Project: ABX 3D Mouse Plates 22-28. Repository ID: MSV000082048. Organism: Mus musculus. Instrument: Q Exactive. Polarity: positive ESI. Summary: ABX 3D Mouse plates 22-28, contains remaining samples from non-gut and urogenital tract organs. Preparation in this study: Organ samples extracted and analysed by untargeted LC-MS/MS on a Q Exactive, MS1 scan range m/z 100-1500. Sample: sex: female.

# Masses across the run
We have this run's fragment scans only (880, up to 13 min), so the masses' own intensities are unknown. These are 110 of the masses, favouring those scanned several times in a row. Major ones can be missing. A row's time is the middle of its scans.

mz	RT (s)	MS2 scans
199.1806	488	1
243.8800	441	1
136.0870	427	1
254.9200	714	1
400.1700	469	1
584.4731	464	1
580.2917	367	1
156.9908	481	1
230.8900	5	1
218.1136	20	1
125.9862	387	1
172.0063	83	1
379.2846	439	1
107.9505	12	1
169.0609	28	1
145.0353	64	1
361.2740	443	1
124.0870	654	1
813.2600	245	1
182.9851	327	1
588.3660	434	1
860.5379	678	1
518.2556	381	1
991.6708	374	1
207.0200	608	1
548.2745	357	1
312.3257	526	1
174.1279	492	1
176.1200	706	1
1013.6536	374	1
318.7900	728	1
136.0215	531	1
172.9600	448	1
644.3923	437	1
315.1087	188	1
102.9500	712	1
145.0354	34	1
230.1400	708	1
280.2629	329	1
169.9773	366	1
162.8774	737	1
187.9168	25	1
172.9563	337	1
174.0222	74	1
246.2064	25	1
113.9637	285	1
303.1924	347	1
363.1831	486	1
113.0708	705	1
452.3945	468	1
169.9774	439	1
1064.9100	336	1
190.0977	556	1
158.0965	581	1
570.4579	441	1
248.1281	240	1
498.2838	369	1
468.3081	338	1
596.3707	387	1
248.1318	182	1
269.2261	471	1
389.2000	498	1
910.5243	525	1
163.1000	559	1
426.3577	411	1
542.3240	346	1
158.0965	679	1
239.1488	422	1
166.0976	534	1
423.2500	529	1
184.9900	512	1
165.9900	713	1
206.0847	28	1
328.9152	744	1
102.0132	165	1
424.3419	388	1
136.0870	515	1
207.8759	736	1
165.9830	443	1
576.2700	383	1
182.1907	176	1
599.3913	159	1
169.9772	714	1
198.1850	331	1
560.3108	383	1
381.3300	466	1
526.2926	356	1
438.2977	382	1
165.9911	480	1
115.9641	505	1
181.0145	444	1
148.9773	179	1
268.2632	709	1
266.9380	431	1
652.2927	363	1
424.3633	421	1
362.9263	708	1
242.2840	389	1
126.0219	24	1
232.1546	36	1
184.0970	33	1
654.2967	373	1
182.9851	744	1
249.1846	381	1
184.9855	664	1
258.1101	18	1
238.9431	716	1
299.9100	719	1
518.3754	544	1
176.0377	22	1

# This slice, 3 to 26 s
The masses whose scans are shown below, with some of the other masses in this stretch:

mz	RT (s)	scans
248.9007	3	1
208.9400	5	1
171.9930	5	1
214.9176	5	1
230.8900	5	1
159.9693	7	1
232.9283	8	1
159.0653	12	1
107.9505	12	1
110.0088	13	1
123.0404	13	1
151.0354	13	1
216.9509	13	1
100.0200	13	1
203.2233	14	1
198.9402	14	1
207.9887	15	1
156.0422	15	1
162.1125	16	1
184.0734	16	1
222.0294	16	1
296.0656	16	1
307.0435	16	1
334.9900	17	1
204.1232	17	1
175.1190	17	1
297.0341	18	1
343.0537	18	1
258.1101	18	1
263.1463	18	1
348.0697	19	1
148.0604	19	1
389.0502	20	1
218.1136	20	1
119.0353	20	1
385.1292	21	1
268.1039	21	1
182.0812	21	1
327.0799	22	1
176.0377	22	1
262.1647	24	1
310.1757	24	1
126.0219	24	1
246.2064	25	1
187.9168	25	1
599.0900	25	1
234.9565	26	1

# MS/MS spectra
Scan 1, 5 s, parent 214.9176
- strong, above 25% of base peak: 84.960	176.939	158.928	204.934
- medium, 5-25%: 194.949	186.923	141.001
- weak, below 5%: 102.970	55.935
Reads as inorganic or metal-containing ion.

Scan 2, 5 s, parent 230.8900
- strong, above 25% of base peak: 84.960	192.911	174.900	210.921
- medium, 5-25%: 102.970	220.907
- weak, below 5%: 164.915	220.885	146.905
Reads as inorganic or metal-containing ion.

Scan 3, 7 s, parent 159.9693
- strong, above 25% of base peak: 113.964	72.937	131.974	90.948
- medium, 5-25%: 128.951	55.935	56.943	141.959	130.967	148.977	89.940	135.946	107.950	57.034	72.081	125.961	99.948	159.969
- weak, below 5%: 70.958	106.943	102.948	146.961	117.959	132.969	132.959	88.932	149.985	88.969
Reads as inorganic or metal-containing ion.

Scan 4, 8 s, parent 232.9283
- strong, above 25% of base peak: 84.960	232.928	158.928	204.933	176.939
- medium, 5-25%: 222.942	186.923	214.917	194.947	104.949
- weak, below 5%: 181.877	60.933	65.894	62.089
Reads as inorganic or metal-containing ion.

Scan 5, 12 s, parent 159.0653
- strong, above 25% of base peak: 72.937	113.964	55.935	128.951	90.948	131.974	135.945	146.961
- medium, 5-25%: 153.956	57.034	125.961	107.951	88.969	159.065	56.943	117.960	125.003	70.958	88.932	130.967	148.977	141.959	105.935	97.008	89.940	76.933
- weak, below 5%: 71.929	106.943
Best ion formula, uncertain: C7H11O4+. This scan alone may not settle the call. Much of the strong signal is not assigned to this ion.

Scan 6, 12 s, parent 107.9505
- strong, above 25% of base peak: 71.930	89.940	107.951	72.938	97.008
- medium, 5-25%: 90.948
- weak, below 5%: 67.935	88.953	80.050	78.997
Reads as inorganic or metal-containing ion.

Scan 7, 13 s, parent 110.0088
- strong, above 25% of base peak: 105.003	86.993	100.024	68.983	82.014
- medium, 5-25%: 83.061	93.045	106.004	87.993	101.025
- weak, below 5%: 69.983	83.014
Reads as magnesium adduct ion (MgC3H4NO2+).

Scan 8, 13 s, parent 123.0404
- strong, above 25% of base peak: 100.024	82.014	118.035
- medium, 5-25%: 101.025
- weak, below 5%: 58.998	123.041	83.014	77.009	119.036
Reads as magnesium adduct ion (MgC4H7N2O+).

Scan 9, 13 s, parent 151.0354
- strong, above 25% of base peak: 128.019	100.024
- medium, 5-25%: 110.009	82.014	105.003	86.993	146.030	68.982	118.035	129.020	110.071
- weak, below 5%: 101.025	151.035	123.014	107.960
Reads as magnesium adduct ion (MgC5H7N2O2+).

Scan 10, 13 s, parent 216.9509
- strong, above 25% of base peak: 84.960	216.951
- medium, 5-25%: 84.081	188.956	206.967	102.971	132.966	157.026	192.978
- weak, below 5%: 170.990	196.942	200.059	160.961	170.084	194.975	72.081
Reads as inorganic or metal-containing ion.

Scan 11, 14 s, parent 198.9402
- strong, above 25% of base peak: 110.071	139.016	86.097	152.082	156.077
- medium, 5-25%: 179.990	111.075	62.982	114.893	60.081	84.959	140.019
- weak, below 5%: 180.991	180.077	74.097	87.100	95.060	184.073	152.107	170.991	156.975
Unassigned.

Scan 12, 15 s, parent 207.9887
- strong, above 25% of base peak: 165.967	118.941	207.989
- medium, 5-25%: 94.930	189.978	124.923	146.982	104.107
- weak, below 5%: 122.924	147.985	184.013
Reads as inorganic or metal-containing ion.

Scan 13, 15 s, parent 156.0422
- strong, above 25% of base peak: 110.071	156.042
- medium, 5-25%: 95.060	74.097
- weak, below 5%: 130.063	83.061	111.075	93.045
Reads as inorganic or metal-containing ion. This scan alone may not settle the call.

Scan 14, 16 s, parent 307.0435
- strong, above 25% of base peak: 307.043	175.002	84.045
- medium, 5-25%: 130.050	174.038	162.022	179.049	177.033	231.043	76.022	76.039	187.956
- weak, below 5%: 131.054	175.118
[M+K]+ of C10H12N4O5; best candidate, uncertain: Inosine, O=c1nc[nH]c2c1ncn2C1OC(CO)C(O)C1O. Another ion of the same compound would help confirm this.
Peaks: 307.043 C10H12KN4O5+ precursor; 175.002 C5H4KN4O+; 174.038 C4H6N4O4+•; 130.050 C5H8NO3+; 84.045 C4H6NO+; 76.039 C2H6NO2+

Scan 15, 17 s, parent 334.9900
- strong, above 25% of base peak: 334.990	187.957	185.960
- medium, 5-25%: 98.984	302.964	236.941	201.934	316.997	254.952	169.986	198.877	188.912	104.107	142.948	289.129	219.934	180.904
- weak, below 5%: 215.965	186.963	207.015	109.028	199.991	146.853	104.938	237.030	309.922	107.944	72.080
Reads as inorganic or metal-containing ion.

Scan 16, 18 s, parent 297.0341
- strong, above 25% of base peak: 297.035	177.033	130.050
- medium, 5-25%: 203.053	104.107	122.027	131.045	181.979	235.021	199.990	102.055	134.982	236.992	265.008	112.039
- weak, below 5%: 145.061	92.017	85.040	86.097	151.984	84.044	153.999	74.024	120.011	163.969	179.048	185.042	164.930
Best ion formula, uncertain: C7H15NaO9P+. Another ion of the same compound would help confirm this.

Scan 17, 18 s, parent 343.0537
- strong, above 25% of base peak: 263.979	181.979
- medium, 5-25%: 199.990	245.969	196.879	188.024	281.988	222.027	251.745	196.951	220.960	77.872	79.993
Reads as inorganic or metal-containing ion.

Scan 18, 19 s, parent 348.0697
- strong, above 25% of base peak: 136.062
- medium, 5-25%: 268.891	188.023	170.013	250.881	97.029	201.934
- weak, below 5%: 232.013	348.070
[M+H]+ of C10H14N5O7P; a weak lead is adenosine 5'-monophosphate, Nc1ncnc2c1ncn2C1OC(COP(=O)(O)O)C(O)C1O or something close to it.
Peaks: 348.070 C10H15N5O7P+ precursor; 188.023 C7H9O4P+•; 170.013 C7H7O3P+•; 136.062 C5H6N5+; 97.029 C5H5O2+
Structure candidates for C10H14N5O7P [M+H]+, most likely first: adenosine 5'-monophosphate, Nc1ncnc2c1ncn2C1OC(COP(=O)(O)O)C(O)C1O, p=0.28; 2'-Adenylic acid, Nc1ncnc2c1ncn2C1OC(CO)C(O)C1OP(=O)(O)O, p=0.12; 3'-AMP, Nc1ncnc2c1ncn2C1OC(CO)C(OP(=O)(O)O)C1O, p=0.05; something else, p=0.55

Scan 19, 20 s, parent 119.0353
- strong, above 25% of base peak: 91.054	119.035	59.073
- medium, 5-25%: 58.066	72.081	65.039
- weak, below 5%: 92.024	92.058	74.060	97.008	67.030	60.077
Ion formula C5H3N4+; adduct and structure open. Another ion of the same compound would help confirm this.

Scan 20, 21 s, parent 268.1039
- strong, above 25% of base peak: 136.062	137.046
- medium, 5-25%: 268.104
Likely Adenosine, Nc1ncnc2c1ncn2C1OC(CO)C(O)C1O (C10H13N5O4, [M+H]+).
Peaks: 268.104 C10H14N5O4+ precursor; 137.046 C5H5N4O+; 136.062 C5H6N5+ protonated adenine
Structure candidates for C10H13N5O4 [M+H]+, most likely first: Adenosine, Nc1ncnc2c1ncn2C1OC(CO)C(O)C1O, p=0.83; something else, p=0.17

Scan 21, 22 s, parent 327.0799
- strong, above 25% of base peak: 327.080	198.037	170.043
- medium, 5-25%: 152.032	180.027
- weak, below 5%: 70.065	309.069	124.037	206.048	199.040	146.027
[M+Na]+ of C11H16N2O8; probably spaglumic acid, CC(=O)NC(CC(=O)O)C(=O)NC(CCC(=O)O)C(=O)O or a near isomer.
Peaks: 327.080 C11H16N2NaO8+ precursor; 309.069 C11H14N2NaO7+; 198.037 C6H9NNaO5+; 180.027 C6H7NNaO4+; 170.043 C5H9NNaO4+; 152.032 C5H7NNaO3+; 124.037 C4H7NNaO2+; 70.065 C4H8N+

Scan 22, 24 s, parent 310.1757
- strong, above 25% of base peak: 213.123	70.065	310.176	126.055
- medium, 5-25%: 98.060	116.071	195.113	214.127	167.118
[M+H]+ of C15H23N3O4; probably Pro-Pro-Pro, O=C(O)C1CCCN1C(=O)C1CCCN1C(=O)C1CCCN1 or a near isomer.
Peaks: 310.176 C15H24N3O4+ precursor; 213.123 C10H17N2O3+; 195.113 C10H15N2O2+; 167.118 C9H15N2O+; 126.055 C6H8NO2+; 116.071 C5H10NO2+; 98.060 C5H8NO+; 70.065 C4H8N+

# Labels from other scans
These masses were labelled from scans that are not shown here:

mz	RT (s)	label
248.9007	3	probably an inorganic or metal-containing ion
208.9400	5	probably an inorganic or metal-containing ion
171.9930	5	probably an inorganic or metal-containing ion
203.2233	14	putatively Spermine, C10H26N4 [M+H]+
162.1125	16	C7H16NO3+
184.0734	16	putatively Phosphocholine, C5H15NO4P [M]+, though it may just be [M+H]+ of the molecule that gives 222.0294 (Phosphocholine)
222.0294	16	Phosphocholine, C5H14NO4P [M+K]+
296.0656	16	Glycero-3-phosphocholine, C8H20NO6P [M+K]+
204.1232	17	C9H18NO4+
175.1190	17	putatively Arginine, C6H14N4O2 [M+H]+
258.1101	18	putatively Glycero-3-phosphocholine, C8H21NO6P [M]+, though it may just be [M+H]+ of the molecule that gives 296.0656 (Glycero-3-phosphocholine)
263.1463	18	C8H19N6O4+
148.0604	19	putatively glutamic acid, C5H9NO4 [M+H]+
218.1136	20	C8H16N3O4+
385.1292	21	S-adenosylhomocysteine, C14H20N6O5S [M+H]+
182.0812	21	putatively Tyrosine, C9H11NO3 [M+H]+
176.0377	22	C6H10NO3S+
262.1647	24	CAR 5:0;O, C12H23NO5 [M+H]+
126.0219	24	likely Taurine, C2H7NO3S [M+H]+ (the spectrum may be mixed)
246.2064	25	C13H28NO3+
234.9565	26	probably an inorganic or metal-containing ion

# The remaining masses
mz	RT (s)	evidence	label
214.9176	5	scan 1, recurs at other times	probably an inorganic or metal-containing ion (perhaps background, or a peak's tail)
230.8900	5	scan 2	probably an inorganic or metal-containing ion
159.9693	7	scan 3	probably an inorganic or metal-containing ion
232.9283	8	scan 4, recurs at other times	probably an inorganic or metal-containing ion (perhaps background, or a peak's tail)
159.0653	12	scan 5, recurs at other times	tentatively C7H11O4+ (the spectrum may be mixed) (perhaps background, or a peak's tail)
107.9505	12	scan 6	probably an inorganic or metal-containing ion
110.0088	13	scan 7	probably a magnesium adduct ion
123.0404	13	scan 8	probably a magnesium adduct ion
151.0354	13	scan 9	probably a magnesium adduct ion
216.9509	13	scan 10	probably an inorganic or metal-containing ion
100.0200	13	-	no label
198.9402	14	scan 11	no label
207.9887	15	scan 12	probably an inorganic or metal-containing ion
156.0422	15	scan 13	probably an inorganic or metal-containing ion
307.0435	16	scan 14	tentatively Inosine, C10H12N4O5 [M+K]+
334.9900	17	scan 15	probably an inorganic or metal-containing ion
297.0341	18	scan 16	tentatively C7H15NaO9P+
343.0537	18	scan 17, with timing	probably [M+K]+ of the molecule that gives 327.0799 (likely spaglumic acid or an isomer)
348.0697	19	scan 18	tentatively adenosine 5'-monophosphate or an isomer, C10H14N5O7P [M+H]+
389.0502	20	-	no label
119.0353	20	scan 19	probably C5H3N4+
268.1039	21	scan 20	likely Adenosine, C10H13N5O4 [M+H]+
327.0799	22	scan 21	likely spaglumic acid or an isomer, C11H16N2O8 [M+Na]+
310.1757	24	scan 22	likely Pro-Pro-Pro or an isomer, C15H23N3O4 [M+H]+
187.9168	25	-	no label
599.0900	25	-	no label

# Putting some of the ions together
- At 22 s, 2 masses probably come from one molecule, likely spaglumic acid or an isomer (C11H16N2O8): 327.0799 [M+Na]+ and 343.0537 [M+K]+.